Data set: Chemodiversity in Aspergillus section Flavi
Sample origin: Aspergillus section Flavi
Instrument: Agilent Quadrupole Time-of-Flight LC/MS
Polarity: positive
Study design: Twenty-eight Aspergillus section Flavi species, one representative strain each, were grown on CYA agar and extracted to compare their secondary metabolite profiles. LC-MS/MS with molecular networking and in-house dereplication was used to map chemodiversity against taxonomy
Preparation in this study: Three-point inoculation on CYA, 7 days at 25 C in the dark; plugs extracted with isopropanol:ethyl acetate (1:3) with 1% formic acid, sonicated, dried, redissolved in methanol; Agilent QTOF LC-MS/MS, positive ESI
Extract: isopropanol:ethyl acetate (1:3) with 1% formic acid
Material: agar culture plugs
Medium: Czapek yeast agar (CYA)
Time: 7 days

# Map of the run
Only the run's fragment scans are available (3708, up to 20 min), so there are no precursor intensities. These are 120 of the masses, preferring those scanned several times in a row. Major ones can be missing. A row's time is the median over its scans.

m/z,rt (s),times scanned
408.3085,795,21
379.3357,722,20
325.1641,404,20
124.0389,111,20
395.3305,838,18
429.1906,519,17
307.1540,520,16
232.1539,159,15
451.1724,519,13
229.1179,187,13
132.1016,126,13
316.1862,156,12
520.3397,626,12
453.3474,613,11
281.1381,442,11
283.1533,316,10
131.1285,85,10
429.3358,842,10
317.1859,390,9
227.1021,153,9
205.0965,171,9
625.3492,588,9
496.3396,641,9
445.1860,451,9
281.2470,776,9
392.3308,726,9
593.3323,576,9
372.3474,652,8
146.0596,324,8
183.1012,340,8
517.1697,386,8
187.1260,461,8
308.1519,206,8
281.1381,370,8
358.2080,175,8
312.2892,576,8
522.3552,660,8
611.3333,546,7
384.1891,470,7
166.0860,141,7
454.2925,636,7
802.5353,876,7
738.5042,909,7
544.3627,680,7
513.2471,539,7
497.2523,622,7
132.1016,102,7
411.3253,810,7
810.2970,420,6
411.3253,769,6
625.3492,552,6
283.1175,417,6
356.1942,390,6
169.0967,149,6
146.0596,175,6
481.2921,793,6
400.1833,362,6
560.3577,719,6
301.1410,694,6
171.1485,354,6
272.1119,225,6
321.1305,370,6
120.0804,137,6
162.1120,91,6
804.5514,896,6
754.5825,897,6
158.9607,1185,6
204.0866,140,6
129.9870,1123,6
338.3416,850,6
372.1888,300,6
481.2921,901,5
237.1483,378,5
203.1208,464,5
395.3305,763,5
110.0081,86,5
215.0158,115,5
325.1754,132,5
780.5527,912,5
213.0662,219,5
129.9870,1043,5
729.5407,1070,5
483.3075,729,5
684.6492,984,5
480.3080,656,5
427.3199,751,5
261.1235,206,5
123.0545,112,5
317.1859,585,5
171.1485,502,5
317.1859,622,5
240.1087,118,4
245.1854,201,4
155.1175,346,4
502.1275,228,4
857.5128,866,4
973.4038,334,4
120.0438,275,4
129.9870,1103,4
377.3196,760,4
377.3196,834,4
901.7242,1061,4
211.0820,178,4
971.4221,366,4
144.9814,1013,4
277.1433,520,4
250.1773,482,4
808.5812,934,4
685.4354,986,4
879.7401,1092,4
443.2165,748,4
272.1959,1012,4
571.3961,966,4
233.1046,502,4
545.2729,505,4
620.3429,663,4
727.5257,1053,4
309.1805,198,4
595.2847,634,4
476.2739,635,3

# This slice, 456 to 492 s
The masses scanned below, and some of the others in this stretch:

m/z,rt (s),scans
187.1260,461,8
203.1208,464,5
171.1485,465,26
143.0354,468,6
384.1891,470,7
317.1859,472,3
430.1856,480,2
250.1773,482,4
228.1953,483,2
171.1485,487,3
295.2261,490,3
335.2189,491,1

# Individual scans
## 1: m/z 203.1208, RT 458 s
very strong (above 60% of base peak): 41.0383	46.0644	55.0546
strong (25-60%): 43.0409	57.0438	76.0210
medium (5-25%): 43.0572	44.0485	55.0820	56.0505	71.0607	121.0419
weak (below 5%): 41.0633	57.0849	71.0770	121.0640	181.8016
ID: Ion C9H19N2OS+, likely [M+H]+ of C9H18N2OS; structure open. This scan alone may not settle the call. Confidence 0.81.
Peak formulas, by exact mass:
- 41.0383 C3H5+ loss of C6H14N2OS
- 44.0485 C2H6N+ loss of C7H13NOS
- 46.0644 C2H8N+ loss of C7H11NOS
- 55.0546 C4H7+ loss of C5H12N2OS
- 57.0438 C2H5N2+ loss of C7H14OS
- 71.0607 C3H7N2+ loss of C6H12OS
- 76.0210 C2H6NS+ loss of C7H13NO
- 121.0419 C3H9N2OS+ loss of C6H10

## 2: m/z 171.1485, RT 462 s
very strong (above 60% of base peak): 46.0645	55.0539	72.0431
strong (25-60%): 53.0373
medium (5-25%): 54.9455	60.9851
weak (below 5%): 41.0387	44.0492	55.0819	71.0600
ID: Ion C9H19N2O+, likely [M+H]+ of C9H18N2O; structure open. Confidence 0.98.
Structure candidates for C9H18N2O [M+H]+, most likely first:
- 3-Cyclohexyl-1,1-dimethylurea, CN(C)C(=O)NC1CCCCC1 0.28
- other 0.72
Peak formulas, by exact mass:
- 41.0387 C3H5+ loss of C6H14N2O
- 46.0645 C2H8N+ loss of C7H11NO
- 55.0539 C4H7+ loss of C5H12N2O

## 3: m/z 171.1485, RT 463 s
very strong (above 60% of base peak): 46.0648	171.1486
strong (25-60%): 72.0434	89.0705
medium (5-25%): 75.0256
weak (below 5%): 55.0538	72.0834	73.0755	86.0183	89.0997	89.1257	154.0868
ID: Likely 3-Cyclohexyl-1,1-dimethylurea, CN(C)C(=O)NC1CCCCC1 (C9H18N2O, [M+H]+). Confidence 0.73. Class: Organic carbonic acids and derivatives.
Structure candidates for C9H18N2O [M+H]+, most likely first:
- 3-Cyclohexyl-1,1-dimethylurea, CN(C)C(=O)NC1CCCCC1 0.73
- other 0.27
Peak formulas, by exact mass:
- 46.0648 C2H8N+ loss of C7H11NO
- 55.0538 C4H7+ loss of C5H12N2O
- 72.0434 C3H6NO+ loss of C6H13N
- 89.0705 C3H9N2O+ loss of C6H10
- 171.1486 precursor

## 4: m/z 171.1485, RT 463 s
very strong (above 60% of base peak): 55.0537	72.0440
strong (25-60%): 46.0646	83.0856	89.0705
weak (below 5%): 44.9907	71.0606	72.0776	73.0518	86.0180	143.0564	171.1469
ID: Likely 3-Cyclohexyl-1,1-dimethylurea, CN(C)C(=O)NC1CCCCC1 (C9H18N2O, [M+H]+). Confidence 0.74. Class: Organic carbonic acids and derivatives.
Structure candidates for C9H18N2O [M+H]+, most likely first:
- 3-Cyclohexyl-1,1-dimethylurea, CN(C)C(=O)NC1CCCCC1 0.74
- other 0.26
Peak formulas, by exact mass:
- 46.0646 C2H8N+ loss of C7H11NO
- 55.0537 C4H7+ loss of C5H12N2O
- 72.0440 C3H6NO+ loss of C6H13N
- 83.0856 C6H11+ (*C1CCCCC1)
- 89.0705 C3H9N2O+ loss of C6H10
- 171.1469 precursor

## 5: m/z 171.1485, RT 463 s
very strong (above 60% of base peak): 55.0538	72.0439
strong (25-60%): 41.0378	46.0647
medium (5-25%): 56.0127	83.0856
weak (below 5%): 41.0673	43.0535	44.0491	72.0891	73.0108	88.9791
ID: Ion C9H19N2O+, likely [M+H]+ of C9H18N2O; structure open. Confidence 0.97.
Structure candidates for C9H18N2O [M+H]+, most likely first:
- 3-Cyclohexyl-1,1-dimethylurea, CN(C)C(=O)NC1CCCCC1 0.28
- other 0.72
Peak formulas, by exact mass:
- 41.0378 C3H5+ loss of C6H14N2O
- 43.0535 C3H7+ loss of C6H12N2O
- 46.0647 C2H8N+ loss of C7H11NO
- 55.0538 C4H7+ loss of C5H12N2O
- 56.0127 C2H2NO+ loss of C7H17N
- 72.0439 C3H6NO+ loss of C6H13N
- 83.0856 C6H11+ loss of C3H8N2O

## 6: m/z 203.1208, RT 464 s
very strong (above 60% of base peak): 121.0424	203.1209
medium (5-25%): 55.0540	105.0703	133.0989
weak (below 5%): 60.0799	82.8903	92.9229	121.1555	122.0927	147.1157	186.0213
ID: Ion C9H19N2OS+, likely [M+H]+ of C9H18N2OS; structure open. This scan alone may not settle the call. Confidence 0.78.
Peak formulas, by exact mass:
- 55.0540 C4H7+ loss of C5H12N2OS
- 60.0799 C3H10N+ loss of C6H9NOS
- 105.0703 C8H9+
- 121.0424 C3H9N2OS+ loss of C6H10
- 203.1209 precursor

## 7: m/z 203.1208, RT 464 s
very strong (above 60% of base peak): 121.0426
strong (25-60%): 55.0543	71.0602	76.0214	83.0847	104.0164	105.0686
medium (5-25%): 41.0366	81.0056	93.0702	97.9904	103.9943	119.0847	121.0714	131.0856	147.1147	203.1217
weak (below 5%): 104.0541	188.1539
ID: Ion C9H19N2OS+, likely [M+H]+ of C9H18N2OS; structure open. Confidence 0.84.
Peak formulas, by exact mass:
- 55.0543 C4H7+ loss of C5H12N2OS
- 71.0602 C3H7N2+ loss of C6H12OS
- 76.0214 C2H6NS+ loss of C7H13NO
- 83.0847 C6H11+ loss of C3H8N2OS
- 93.0702 C7H9+
- 104.0164 C3H6NOS+ loss of C6H13N
- 119.0847 C9H11+
- 121.0426 C3H9N2OS+ loss of C6H10
- 203.1217 precursor

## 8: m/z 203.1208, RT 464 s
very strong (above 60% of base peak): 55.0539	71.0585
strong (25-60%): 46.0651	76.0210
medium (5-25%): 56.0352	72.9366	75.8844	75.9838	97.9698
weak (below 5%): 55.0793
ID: Tentative composition C9H19N2OS+. Confidence 0.58.
Peak formulas, by exact mass:
- 46.0651 C2H8N+ loss of C7H11NOS
- 55.0539 C4H7+ loss of C5H12N2OS
- 76.0210 C2H6NS+ loss of C7H13NO

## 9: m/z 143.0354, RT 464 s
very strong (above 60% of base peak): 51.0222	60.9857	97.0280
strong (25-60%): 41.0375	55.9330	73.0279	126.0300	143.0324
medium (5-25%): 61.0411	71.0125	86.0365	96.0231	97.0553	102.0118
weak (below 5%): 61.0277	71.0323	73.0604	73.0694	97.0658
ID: Fragments with one fitting formula: 71.0125 C3H3O2+, 51.0222 C4H3+. No formula scored well. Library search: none.

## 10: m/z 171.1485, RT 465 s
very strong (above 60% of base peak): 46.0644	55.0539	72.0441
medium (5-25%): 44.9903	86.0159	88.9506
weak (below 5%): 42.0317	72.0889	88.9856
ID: Ion C9H19N2O+, likely [M+H]+ of C9H18N2O; structure open. Confidence 0.98. Class: Organic carbonic acids and derivatives.
Structure candidates for C9H18N2O [M+H]+, most likely first:
- 3-Cyclohexyl-1,1-dimethylurea, CN(C)C(=O)NC1CCCCC1 0.28
- other 0.72
Peak formulas, by exact mass:
- 46.0644 C2H8N+ loss of C7H11NO
- 55.0539 C4H7+ loss of C5H12N2O
- 72.0441 C3H6NO+ loss of C6H13N

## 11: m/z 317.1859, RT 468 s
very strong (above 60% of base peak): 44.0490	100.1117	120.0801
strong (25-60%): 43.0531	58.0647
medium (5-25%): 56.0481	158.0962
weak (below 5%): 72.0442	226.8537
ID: Tentative composition C18H25N2O3+. This scan alone may not settle the call. Confidence 0.69.
Structure candidates for C18H26N2O4 [M+H-H2O]+, most likely first:
- Simplicilliumtide H, CCC(C)C(NC(C)=O)C(=O)N(C)C(Cc1ccccc1)C(=O)O 0.22
- CC(=O)NC(CC(C)C)C(=O)N(C)C(Cc1ccccc1)C(=O)O (in silico) 0.03
- other 0.75
Peak formulas, by exact mass:
- 44.0490 C2H6N+
- 58.0647 C3H8N+
- 100.1117 C6H14N+
- 120.0801 C8H10N+ loss of C10H15NO3
- 158.0962 C11H12N+ loss of C7H13NO3

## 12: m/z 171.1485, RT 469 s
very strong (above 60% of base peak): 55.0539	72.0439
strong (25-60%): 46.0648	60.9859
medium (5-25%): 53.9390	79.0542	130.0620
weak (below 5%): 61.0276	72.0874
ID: Ion C9H19N2O+, likely [M+H]+ of C9H18N2O; structure open. Confidence 0.96.
Structure candidates for C9H18N2O [M+H]+, most likely first:
- 3-Cyclohexyl-1,1-dimethylurea, CN(C)C(=O)NC1CCCCC1 0.27
- other 0.73
Peak formulas, by exact mass:
- 46.0648 C2H8N+ loss of C7H11NO
- 55.0539 C4H7+ loss of C5H12N2O
- 72.0439 C3H6NO+ loss of C6H13N
- 79.0542 C6H7+

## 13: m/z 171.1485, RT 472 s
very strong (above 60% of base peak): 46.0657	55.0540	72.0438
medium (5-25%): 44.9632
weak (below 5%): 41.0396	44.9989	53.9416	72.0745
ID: Ion C9H19N2O+, likely [M+H]+ of C9H18N2O; structure open. Confidence 0.99. Class: Organic carbonic acids and derivatives.
Structure candidates for C9H18N2O [M+H]+, most likely first:
- 3-Cyclohexyl-1,1-dimethylurea, CN(C)C(=O)NC1CCCCC1 0.28
- other 0.72
Peak formulas, by exact mass:
- 46.0657 C2H8N+ loss of C7H11NO
- 55.0540 C4H7+ loss of C5H12N2O
- 72.0438 C3H6NO+ loss of C6H13N

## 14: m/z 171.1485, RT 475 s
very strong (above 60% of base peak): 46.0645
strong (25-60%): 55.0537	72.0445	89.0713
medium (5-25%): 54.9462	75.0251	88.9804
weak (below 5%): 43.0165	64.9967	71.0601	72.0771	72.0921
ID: Ion C9H19N2O+, likely [M+H]+ of C9H18N2O; structure open. Confidence 0.98. Class: Organic carbonic acids and derivatives.
Structure candidates for C9H18N2O [M+H]+, most likely first:
- 3-Cyclohexyl-1,1-dimethylurea, CN(C)C(=O)NC1CCCCC1 0.19
- other 0.81
Peak formulas, by exact mass:
- 46.0645 C2H8N+ loss of C7H11NO
- 55.0537 C4H7+ loss of C5H12N2O
- 72.0445 C3H6NO+ loss of C6H13N
- 89.0713 C3H9N2O+ loss of C6H10

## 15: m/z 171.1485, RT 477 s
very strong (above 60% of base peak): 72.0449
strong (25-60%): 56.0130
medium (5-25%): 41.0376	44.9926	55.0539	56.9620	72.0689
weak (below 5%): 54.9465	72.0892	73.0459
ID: Ion C9H19N2O+, likely [M+H]+ of C9H18N2O; structure open. Confidence 0.93.
Structure candidates for C9H18N2O [M+H]+, most likely first:
- 3-Cyclohexyl-1,1-dimethylurea, CN(C)C(=O)NC1CCCCC1 0.17
- other 0.83
Peak formulas, by exact mass:
- 41.0376 C3H5+ loss of C6H14N2O
- 55.0539 C4H7+ loss of C5H12N2O
- 56.0130 C2H2NO+ loss of C7H17N
- 72.0449 C3H6NO+ loss of C6H13N

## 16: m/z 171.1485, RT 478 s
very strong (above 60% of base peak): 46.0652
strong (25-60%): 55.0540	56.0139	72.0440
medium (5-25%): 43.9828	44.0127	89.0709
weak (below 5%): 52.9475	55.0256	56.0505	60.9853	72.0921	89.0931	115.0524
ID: Ion C9H19N2O+, likely [M+H]+ of C9H18N2O; structure open. Confidence 0.95.
Structure candidates for C9H18N2O [M+H]+, most likely first:
- 3-Cyclohexyl-1,1-dimethylurea, CN(C)C(=O)NC1CCCCC1 0.27
- other 0.73
Peak formulas, by exact mass:
- 44.0127 CH2NO+ loss of C8H17N
- 46.0652 C2H8N+ loss of C7H11NO
- 55.0540 C4H7+ loss of C5H12N2O
- 56.0139 C2H2NO+ loss of C7H17N
- 72.0440 C3H6NO+ loss of C6H13N
- 89.0709 C3H9N2O+ loss of C6H10

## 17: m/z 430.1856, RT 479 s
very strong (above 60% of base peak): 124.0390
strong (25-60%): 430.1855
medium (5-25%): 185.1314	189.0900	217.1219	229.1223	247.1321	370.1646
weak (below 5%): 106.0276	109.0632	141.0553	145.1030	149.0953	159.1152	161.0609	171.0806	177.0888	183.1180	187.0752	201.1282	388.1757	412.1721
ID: Ion C23H28NO7+, likely [M+H]+ of C23H27NO7; structure open. Confidence 0.81.
Peak formulas, by exact mass:
- 124.0390 C6H6NO2+
- 185.1314 C14H17+
- 189.0900 C12H13O2+
- 217.1219 C14H17O2+
- 229.1223 C15H17O2+
- 247.1321 C15H19O3+ loss of C8H9NO4
- 370.1646 C21H24NO5+ loss of C2H4O2
- 430.1855 precursor

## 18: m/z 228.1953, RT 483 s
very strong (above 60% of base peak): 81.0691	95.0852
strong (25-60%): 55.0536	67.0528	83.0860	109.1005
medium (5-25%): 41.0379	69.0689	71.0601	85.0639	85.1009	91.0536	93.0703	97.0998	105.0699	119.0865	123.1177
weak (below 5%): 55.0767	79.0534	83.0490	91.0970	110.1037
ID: The ion is C13H26NO2+. Confidence 1.00.
Peak formulas, by exact mass:
- 41.0379 C3H5+ loss of C10H21NO2
- 55.0536 C4H7+ loss of C9H19NO2
- 69.0689 C5H9+ loss of C8H17NO2
- 81.0691 C6H9+ loss of C7H17NO2
- 83.0490 C5H7O+ loss of C8H19NO
- 83.0860 C6H11+ loss of C7H15NO2
- 85.0639 C5H9O+ loss of C8H17NO
- 85.1009 C6H13+ loss of C7H13NO2
- 91.0536 C7H7+
- 93.0703 C7H9+
- 95.0852 C7H11+ loss of C6H15NO2
- 105.0699 C8H9+
- 109.1005 C8H13+ loss of C5H13NO2

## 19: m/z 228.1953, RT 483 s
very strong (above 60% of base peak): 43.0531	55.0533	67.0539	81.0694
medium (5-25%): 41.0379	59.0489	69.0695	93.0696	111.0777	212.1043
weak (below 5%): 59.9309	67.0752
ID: The ion is C13H26NO2+. Confidence 0.99.
Peak formulas, by exact mass:
- 41.0379 C3H5+ loss of C10H21NO2
- 55.0533 C4H7+ loss of C9H19NO2
- 59.0489 C3H7O+ loss of C10H19NO
- 67.0539 C5H7+ loss of C8H19NO2
- 69.0695 C5H9+ loss of C8H17NO2
- 81.0694 C6H9+ loss of C7H17NO2
- 93.0696 C7H9+

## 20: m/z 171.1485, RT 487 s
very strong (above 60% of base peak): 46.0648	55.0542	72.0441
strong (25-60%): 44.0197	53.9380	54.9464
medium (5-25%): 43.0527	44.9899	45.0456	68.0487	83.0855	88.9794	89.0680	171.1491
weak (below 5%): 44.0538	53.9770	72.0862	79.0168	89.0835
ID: Ion C9H19N2O+, likely [M+H]+ of C9H18N2O; structure open. Confidence 0.93. Class: Organic carbonic acids and derivatives.
Structure candidates for C9H18N2O [M+H]+, most likely first:
- 3-Cyclohexyl-1,1-dimethylurea, CN(C)C(=O)NC1CCCCC1 0.18
- other 0.82
Peak formulas, by exact mass:
- 46.0648 C2H8N+ loss of C7H11NO
- 55.0542 C4H7+ loss of C5H12N2O
- 68.0487 C4H6N+ loss of C5H13NO
- 72.0441 C3H6NO+ loss of C6H13N
- 79.0168 C5H3O+
- 83.0855 C6H11+ loss of C3H8N2O
- 171.1491 precursor

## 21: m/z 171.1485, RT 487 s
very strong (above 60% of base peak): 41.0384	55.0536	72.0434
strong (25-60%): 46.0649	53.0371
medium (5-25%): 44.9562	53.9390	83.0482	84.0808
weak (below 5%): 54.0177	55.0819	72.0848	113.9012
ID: Ion C9H19N2O+, likely [M+H]+ of C9H18N2O; structure open. Confidence 0.95.
Structure candidates for C9H18N2O [M+H]+, most likely first:
- 3-Cyclohexyl-1,1-dimethylurea, CN(C)C(=O)NC1CCCCC1 0.27
- other 0.73
Peak formulas, by exact mass:
- 41.0384 C3H5+ loss of C6H14N2O
- 46.0649 C2H8N+ loss of C7H11NO
- 55.0536 C4H7+ loss of C5H12N2O
- 72.0434 C3H6NO+ loss of C6H13N
- 83.0482 C5H7O+ loss of C4H12N2
- 84.0808 C5H10N+ loss of C4H9NO

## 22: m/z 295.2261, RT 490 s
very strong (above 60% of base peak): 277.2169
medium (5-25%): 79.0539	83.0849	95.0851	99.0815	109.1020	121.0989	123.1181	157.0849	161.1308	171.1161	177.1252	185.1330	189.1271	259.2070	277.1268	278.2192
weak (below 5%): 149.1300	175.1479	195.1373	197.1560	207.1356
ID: The ion is C18H31O3+. Confidence 1.00.
Peak formulas, by exact mass:
- 79.0539 C6H7+
- 83.0849 C6H11+
- 95.0851 C7H11+
- 157.0849 C8H13O3+ loss of C10H18
- 175.1479 C13H19+ loss of C5H12O3
- 195.1373 C12H19O2+ loss of C6H12O
- 277.2169 C18H29O2+ loss of H2O

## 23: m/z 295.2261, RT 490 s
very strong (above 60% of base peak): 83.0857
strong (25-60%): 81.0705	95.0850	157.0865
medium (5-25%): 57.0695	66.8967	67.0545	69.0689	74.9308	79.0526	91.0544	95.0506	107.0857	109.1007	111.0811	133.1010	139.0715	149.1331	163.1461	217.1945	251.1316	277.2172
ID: The ion is C18H31O3+. Confidence 1.00.
Peak formulas, by exact mass:
- 57.0695 C4H9+
- 67.0545 C5H7+
- 69.0689 C5H9+
- 81.0705 C6H9+
- 83.0857 C6H11+
- 91.0544 C7H7+
- 95.0850 C7H11+
- 107.0857 C8H11+ loss of C10H20O3
- 109.1007 C8H13+ loss of C10H18O3
- 111.0811 C7H11O+ loss of C11H20O2
- 133.1010 C10H13+ loss of C8H18O3
- 149.1331 C11H17+ loss of C7H14O3
- 157.0865 C8H13O3+ loss of C10H18
- 217.1945 C16H25+ loss of C2H6O3
- 277.2172 C18H29O2+ loss of H2O

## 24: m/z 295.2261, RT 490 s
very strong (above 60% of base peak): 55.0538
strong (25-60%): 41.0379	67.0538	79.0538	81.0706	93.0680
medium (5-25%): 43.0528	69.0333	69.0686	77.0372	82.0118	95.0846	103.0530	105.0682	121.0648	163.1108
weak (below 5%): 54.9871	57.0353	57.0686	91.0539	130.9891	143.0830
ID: The ion is C18H31O3+. Confidence 1.00.
Peak formulas, by exact mass:
- 41.0379 C3H5+
- 55.0538 C4H7+
- 67.0538 C5H7+
- 69.0333 C4H5O+
- 79.0538 C6H7+
- 81.0706 C6H9+
- 95.0846 C7H11+
- 103.0530 C8H7+
- 121.0648 C8H9O+ loss of C10H22O2
- 163.1108 C11H15O+ loss of C7H16O2

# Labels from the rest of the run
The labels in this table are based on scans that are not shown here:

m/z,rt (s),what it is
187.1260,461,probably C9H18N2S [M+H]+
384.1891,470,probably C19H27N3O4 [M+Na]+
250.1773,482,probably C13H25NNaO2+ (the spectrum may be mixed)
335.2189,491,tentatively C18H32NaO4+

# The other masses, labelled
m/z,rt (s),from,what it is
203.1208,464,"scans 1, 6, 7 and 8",probably C9H18N2OS [M+H]+
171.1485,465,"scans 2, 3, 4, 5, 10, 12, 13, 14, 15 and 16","likely 3-Cyclohexyl-1,1-dimethylurea, C9H18N2O [M+H]+"
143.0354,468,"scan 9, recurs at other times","unknown (perhaps background, or a peak's tail)"
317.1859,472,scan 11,tentatively C18H25N2O3+
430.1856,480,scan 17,probably C23H27NO7 [M+H]+
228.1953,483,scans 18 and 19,C13H26NO2+
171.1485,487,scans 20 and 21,probably C9H18N2O [M+H]+
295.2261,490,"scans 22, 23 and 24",C18H31O3+